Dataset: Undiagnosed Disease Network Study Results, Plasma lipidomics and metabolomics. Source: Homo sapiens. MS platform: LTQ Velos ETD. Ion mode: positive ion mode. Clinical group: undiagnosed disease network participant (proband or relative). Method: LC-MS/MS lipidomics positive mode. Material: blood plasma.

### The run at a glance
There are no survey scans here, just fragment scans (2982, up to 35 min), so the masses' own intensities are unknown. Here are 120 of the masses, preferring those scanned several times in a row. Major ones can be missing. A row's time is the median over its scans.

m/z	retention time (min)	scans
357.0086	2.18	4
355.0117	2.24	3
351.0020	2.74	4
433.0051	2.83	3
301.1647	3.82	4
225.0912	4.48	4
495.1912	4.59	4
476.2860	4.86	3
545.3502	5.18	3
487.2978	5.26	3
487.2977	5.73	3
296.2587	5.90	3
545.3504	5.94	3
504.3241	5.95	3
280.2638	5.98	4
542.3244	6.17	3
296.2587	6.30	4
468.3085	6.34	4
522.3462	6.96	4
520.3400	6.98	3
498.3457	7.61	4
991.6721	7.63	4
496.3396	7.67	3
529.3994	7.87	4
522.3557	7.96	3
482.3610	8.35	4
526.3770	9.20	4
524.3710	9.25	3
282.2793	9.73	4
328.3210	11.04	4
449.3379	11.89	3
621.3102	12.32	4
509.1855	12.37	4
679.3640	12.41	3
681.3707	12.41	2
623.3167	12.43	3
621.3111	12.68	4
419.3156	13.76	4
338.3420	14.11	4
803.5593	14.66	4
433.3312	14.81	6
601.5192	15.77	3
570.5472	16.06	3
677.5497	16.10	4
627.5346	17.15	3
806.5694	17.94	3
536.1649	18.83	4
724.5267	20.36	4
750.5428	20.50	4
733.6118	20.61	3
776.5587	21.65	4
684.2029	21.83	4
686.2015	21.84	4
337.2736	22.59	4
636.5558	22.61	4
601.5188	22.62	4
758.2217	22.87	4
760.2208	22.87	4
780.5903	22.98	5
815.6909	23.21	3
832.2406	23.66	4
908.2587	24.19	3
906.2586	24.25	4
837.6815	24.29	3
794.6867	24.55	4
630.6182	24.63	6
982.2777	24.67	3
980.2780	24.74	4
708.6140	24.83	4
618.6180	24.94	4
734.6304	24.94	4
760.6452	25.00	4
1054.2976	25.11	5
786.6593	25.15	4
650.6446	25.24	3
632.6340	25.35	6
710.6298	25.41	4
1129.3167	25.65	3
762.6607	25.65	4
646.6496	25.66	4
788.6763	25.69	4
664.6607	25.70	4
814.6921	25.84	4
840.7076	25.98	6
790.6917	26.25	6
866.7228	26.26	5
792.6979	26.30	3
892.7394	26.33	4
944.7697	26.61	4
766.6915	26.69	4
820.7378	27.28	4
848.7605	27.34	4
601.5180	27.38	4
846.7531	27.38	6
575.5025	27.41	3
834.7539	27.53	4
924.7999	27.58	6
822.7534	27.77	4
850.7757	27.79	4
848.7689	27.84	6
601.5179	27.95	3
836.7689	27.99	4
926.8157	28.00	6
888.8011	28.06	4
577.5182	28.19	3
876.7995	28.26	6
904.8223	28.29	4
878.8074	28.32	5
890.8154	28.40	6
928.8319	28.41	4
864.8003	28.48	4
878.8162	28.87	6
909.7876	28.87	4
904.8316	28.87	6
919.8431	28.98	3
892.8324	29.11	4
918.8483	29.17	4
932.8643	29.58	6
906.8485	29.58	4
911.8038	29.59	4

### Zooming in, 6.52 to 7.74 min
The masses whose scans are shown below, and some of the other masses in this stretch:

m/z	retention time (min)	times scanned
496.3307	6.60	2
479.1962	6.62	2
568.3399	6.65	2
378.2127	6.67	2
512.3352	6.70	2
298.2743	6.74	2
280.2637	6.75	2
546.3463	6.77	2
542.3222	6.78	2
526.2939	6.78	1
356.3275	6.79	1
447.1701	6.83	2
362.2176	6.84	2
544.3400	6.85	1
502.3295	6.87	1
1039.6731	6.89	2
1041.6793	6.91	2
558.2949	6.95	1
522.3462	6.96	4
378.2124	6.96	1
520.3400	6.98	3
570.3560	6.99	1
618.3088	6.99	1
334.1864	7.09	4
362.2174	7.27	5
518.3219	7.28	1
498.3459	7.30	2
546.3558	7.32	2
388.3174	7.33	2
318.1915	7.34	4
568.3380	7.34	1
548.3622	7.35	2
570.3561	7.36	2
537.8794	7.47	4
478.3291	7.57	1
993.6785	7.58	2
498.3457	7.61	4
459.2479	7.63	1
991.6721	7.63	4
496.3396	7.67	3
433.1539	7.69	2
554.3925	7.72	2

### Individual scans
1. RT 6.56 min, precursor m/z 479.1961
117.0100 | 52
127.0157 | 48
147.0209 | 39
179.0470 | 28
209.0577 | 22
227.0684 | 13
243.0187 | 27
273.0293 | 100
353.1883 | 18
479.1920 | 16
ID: Likely formula C21H36O8P2 ([M+H]+, ion C21H37O8P2+).
Ranked candidates for C21H36O8P2 [M+H]+:
  COP(=O)(OC)OCC1(CO)COP(Oc2ccc(C(C)(C)C)cc2C(C)(C)C)OC1 (in silico), p=0.13
  other, p=0.87

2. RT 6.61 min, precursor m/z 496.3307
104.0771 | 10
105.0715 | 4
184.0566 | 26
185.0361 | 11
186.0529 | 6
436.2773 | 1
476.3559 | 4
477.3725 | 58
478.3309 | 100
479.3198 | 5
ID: Tentative composition C24H49NO7P+. What was isolated is the M+2 isotope of that ion.

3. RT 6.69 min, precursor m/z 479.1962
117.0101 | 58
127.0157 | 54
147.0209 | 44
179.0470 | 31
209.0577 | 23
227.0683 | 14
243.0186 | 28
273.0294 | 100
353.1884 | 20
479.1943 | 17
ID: Fragments: 273.0294 C7H15O7P2+, 147.0209 C5H8O3P+, 127.0157 C2H8O4P+. Likely formula C21H36O8P2 ([M+H]+, ion C21H37O8P2+).
Ranked candidates for C21H36O8P2 [M+H]+:
  COP(=O)(OC)OCC1(CO)COP(Oc2ccc(C(C)(C)C)cc2C(C)(C)C)OC1 (in silico), p=0.13
  other, p=0.87

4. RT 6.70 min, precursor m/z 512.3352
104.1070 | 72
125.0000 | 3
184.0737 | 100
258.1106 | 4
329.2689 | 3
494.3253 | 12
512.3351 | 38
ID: Neutral losses: H2O to 494.3253. Assigned ions: 494.3253 C24H49NO7P+, 258.1106 C8H21NO6P+, 184.0737 C5H15NO4P+, 104.1070 C5H14NO+. Tentatively the lipid LPC 16:0;O (C24H50NO8P, [M+H]+).

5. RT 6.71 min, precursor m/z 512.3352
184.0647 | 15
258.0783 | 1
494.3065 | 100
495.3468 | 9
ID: Ion formula C24H51NO8P+; adduct and structure open. A better scan would help confirm this. Much of the strong signal is not assigned to this ion.

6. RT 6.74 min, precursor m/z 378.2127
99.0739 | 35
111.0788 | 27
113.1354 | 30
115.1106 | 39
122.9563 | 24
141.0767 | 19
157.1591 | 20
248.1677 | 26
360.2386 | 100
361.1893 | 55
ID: Fragments with one fitting formula: 157.1591 C10H21O+, 141.0767 C5H9N4O+.

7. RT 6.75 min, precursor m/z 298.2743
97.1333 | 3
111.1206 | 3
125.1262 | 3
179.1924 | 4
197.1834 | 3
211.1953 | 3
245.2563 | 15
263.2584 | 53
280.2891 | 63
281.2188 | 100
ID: Tentative composition C18H36NO2+. Much of the strong signal is not assigned to this ion.

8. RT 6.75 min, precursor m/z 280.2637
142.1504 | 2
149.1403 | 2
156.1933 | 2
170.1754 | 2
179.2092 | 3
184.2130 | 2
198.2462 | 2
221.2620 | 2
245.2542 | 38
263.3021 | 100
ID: Ion formula C18H34NO+; adduct and structure open. A better scan would help confirm this. Much of the strong signal is not assigned to this ion.

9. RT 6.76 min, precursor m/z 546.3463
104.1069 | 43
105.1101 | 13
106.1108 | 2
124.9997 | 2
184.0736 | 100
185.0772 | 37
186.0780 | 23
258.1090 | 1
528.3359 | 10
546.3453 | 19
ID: Tentative composition C28H51NO7P+. What was isolated is the M+2 isotope of that ion.

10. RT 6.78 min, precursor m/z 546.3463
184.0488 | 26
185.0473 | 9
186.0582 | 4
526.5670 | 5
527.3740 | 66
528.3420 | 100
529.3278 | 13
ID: Tentative composition C28H51NO7P+. What was isolated is the M+2 isotope of that ion.

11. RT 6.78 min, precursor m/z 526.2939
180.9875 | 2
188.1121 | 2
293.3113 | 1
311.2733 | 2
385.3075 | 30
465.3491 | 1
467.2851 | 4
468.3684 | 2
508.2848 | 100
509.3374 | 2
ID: Neutral losses: H2O to 508.2848. Tentatively Almonertinib, C=CC(=O)Nc1cc(Nc2nccc(-c3cn(C4CC4)c4ccccc34)n2)c(OC)cc1N(C)CCN(C)C or a related isomer (C30H35N7O2, [M+H]+). A better scan would help confirm this.
Ranked candidates for C30H35N7O2 [M+H]+:
  Almonertinib, C=CC(=O)Nc1cc(Nc2nccc(-c3cn(C4CC4)c4ccccc34)n2)c(OC)cc1N(C)CCN(C)C, p=0.18
  other, p=0.82

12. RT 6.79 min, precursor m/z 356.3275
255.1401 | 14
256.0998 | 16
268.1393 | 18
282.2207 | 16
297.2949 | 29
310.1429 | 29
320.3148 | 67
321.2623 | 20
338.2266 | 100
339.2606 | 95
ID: Unassigned.

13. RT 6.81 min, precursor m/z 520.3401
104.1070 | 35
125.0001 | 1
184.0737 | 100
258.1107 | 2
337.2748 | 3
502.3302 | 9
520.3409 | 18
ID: LPC 18:2, C26H50NO7P, [M+H]+; lysophosphatidylcholine by its class-specific fragments.

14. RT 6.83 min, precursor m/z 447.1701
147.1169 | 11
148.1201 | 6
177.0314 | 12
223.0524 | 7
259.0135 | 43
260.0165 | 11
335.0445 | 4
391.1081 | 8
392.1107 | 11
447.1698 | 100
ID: Neutral losses: C4H8 to 391.1081. Fragments with one fitting formula: 147.1169 C11H15+.

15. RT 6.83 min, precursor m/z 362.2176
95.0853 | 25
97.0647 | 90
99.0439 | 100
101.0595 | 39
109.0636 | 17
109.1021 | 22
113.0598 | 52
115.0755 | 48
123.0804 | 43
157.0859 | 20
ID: Assigned product ions: 115.0755 C6H11O2+, 113.0598 C6H9O2+, 99.0439 C5H7O2+, 97.0647 C6H9O+. Likely formula C17H28O7 ([M+NH4]+, ion C17H32NO7+).

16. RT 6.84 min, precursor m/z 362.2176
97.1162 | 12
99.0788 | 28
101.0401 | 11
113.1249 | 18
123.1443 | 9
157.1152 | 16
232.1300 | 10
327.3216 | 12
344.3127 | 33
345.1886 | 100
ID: Ion formula C17H32NO7+; adduct and structure open. A better scan would help confirm this.

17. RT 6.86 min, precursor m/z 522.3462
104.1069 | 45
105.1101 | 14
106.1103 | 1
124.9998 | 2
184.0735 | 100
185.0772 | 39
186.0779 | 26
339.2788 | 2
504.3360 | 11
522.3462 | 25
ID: Neutral losses: H2O to 504.3360. Likely the lipid LPC 18:2 (C26H50NO7P, [M+H]+). What was isolated is the M+2 isotope of that ion.

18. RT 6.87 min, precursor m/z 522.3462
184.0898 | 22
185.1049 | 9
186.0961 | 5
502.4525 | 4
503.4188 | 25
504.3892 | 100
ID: Tentative composition C26H51NO7P+. What was isolated is the M+2 isotope of that ion.

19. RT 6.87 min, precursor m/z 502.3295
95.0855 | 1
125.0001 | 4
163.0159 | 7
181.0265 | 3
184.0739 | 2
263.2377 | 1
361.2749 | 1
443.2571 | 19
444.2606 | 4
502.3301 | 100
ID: Neutral losses: C3H9N to 443.2571. Fragments: 443.2571 C23H40O6P+, 181.0265 C5H10O5P+, 163.0159 C5H8O4P+, 125.0001 C2H6O4P+. Tentative composition C26H49NO6P+.

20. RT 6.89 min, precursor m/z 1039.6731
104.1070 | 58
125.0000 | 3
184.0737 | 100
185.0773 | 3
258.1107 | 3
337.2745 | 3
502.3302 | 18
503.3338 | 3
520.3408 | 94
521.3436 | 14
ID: Peaks explained: 184.0737 C5H15NO4P+, 104.1070 C5H14NO+. Tentative composition C52H101N2O14P2+. Likely class: Glycerophospholipids.

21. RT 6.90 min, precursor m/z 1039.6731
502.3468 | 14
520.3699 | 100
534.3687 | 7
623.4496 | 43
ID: Tentative composition C52H101N2O14P2+. A better scan would help confirm this. Much of the strong signal is not assigned to this ion.

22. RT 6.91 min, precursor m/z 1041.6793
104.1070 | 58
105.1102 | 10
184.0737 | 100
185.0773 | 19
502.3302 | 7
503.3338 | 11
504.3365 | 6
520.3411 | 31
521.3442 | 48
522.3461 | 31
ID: Tentative composition C52H101N2O14P2+. What was isolated is the M+2 isotope of that ion.

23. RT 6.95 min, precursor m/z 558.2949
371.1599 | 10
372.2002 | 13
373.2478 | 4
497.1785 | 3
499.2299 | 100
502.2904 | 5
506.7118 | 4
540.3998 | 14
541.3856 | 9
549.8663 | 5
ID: Comes out with scan 13, and the two masses fit one molecule, C26H50NO7P, as [M+H]+ there and [M+K]+ here. The ion is then C26H50KNO7P+.

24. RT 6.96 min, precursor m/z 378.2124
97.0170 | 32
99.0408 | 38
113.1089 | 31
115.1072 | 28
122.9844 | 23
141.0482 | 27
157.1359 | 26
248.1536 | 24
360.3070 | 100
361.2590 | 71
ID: Tentative composition C17H32NO8+. A better scan would help confirm this. Much of the strong signal is not assigned to this ion.

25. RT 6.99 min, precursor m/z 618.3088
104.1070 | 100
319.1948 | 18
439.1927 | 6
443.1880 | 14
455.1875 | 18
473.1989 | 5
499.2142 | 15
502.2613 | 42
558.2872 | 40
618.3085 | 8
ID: Neutral losses: C2H4O2 to 558.2872. Fragments with one fitting formula: 104.1070 C5H14NO+. Possible markers: 104.1070 (choline). Tentative formulas, best first: C33H48NO8S+ 0.49.

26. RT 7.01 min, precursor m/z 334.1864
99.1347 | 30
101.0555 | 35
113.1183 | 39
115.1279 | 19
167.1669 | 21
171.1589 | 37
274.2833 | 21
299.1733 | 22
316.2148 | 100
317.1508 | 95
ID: Ion formula C15H28NO7+; adduct and structure open. A better scan would help confirm this.

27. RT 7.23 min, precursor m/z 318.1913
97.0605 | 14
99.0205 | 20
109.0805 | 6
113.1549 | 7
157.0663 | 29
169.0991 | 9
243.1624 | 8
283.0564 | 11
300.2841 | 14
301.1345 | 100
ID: Ion formula C15H28NO6+; adduct and structure open. A better scan would help confirm this. Much of the strong signal is not assigned to this ion.

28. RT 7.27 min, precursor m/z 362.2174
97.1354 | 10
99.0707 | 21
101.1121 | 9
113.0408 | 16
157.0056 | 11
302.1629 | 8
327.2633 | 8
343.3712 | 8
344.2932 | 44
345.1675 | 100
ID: Ion formula C17H32NO7+; adduct and structure open. A better scan would help confirm this.

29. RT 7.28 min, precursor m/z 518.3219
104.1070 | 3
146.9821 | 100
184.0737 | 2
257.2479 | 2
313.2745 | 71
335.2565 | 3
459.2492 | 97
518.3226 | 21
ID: Neutral losses: C3H9N to 459.2492. Fragments: 459.2492 C21H41NaO7P+, 313.2745 C19H37O3+, 146.9821 C2H5NaO4P+. Tentatively the lipid LPC 16:0 (C24H50NO7P, [M+Na]+).

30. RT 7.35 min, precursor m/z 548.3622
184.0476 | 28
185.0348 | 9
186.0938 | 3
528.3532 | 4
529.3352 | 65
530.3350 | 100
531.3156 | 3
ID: Ion formula C28H53NO7P+; adduct and structure open. Likely class: Glycerophospholipids. What was isolated is the M+2 isotope of that ion.

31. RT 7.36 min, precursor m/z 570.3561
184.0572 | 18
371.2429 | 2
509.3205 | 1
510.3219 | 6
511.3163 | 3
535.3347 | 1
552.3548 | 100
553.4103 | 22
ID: Ion formula C30H53NO7P+; adduct and structure open. A better scan would help confirm this. Much of the strong signal is not assigned to this ion.

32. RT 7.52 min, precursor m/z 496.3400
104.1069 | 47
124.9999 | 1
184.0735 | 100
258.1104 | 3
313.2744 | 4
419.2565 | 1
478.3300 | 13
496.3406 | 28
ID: Level 3: LPC 16:0 | C24H50NO7P | [M+H]+.

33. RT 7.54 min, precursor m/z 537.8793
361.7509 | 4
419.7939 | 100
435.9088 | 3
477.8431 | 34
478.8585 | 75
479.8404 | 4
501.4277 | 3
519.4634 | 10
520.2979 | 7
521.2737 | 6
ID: Likely inorganic or metal-containing ion.

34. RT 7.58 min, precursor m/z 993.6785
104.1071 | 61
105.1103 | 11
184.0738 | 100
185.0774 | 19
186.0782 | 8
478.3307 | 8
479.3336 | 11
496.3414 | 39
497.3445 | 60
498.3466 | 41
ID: Ion formula C48H101N2O14P2+; adduct and structure open. What was isolated is the M+2 isotope of that ion.

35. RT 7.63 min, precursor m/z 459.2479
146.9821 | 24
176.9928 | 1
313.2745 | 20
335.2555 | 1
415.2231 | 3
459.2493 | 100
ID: Fragment formulas: 313.2745 C19H37O3+, 146.9821 C2H5NaO4P+. Tentatively C=COP(=O)(O)OCC(O)COC(=O)CCCCCCCCCCCCCCC or a related isomer (C21H41O7P, [M+Na]+). Likely class: Glycerophospholipids.
Ranked candidates for C21H41O7P [M+Na]+:
  C=COP(=O)(O)OCC(O)COC(=O)CCCCCCCCCCCCCCC, p=0.25
  CCCCCCCCCCCCCCCC(=O)OCC(O)COP1(=O)OCCO1 (in silico), p=0.10
  other, p=0.65

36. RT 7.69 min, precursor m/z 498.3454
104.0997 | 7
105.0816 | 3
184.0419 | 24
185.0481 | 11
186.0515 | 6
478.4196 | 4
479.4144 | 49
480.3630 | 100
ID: Tentative composition C24H51NO7P+. What was isolated is the M+2 isotope of that ion.

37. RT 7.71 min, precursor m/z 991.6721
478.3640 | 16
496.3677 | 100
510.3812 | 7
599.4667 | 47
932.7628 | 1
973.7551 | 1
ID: Comes out with scan 32, and together they fit one molecule, C24H50NO7P, as [M+H]+ there and [2M+H]+ here. So this ion is probably C48H101N2O14P2+.

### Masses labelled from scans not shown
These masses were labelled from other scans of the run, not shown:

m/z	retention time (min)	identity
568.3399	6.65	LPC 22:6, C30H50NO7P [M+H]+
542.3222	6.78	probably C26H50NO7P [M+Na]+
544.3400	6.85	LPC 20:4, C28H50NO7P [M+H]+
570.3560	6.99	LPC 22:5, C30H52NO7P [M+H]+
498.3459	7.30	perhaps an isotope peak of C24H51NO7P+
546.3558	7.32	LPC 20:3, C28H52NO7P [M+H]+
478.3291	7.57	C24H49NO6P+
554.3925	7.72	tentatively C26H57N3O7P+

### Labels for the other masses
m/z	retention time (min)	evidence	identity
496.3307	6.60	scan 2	perhaps an isotope peak of C24H49NO7P+
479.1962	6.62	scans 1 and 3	probably C21H36O8P2 [M+H]+
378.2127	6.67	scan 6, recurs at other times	no label (perhaps background, or a peak's tail)
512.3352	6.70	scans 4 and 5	tentatively LPC 16:0;O, C24H50NO8P [M+H]+
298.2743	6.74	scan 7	tentatively C18H36NO2+ (the spectrum may be mixed)
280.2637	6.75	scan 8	probably C18H34NO+ (the spectrum may be mixed)
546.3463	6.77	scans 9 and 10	perhaps an isotope peak of C28H51NO7P+
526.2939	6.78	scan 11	tentatively Almonertinib or an isomer, C30H35N7O2 [M+H]+
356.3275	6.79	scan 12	no label
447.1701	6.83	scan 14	no label
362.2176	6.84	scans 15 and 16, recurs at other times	probably C17H28O7 [M+NH4]+ (perhaps background, or a peak's tail)
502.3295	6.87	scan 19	tentatively C26H49NO6P+
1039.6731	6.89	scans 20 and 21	tentatively C52H101N2O14P2+
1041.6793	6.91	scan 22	perhaps an isotope peak of C52H101N2O14P2+
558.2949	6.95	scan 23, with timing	probably [M+K]+ of the molecule that gives 520.3400 (LPC 18:2)
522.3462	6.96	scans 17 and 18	perhaps an isotope peak of C26H51NO7P+
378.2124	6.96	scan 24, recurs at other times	tentatively C17H32NO8+ (the spectrum may be mixed) (perhaps background, or a peak's tail)
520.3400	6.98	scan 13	LPC 18:2, C26H50NO7P [M+H]+
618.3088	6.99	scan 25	no label
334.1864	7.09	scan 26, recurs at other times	probably C15H28NO7+ (perhaps background, or a peak's tail)
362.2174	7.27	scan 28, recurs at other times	probably C17H32NO7+ (perhaps background, or a peak's tail)
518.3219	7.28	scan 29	tentatively LPC 16:0, C24H50NO7P [M+Na]+
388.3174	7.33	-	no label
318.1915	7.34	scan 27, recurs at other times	probably C15H28NO6+ (the spectrum may be mixed) (perhaps background, or a peak's tail)
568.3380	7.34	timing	probably [M+Na]+ of the molecule that gives 546.3558 (LPC 20:3)
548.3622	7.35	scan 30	perhaps an isotope peak of C28H53NO7P+
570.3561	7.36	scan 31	probably C30H53NO7P+ (the spectrum may be mixed)
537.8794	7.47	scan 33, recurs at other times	probably an inorganic or metal-containing ion (perhaps background, or a peak's tail)
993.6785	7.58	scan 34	perhaps an isotope peak of C48H101N2O14P2+
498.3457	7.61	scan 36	perhaps an isotope peak of C24H51NO7P+
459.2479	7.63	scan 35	tentatively C=COP(=O)(O)OCC(O)COC(=O)CCCCCCCCCCCCCCC or an isomer, C21H41O7P [M+Na]+
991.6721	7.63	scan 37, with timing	probably [2M+H]+ of the molecule that gives 496.3396 (LPC 16:0)
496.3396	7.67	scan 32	LPC 16:0, C24H50NO7P [M+H]+
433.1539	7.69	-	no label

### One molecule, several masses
- At 6.98 min, 2 masses probably come from one molecule, LPC 18:2 (C26H50NO7P): 520.3400 [M+H]+ and 558.2949 [M+K]+.
- At 7.32 min, 2 masses probably come from one molecule, LPC 20:3 (C28H52NO7P): 546.3558 [M+H]+ and 568.3380 [M+Na]+.
- At 7.67 min, 2 masses probably come from one molecule, LPC 16:0 (C24H50NO7P): 496.3396 [M+H]+ and 991.6721 [2M+H]+.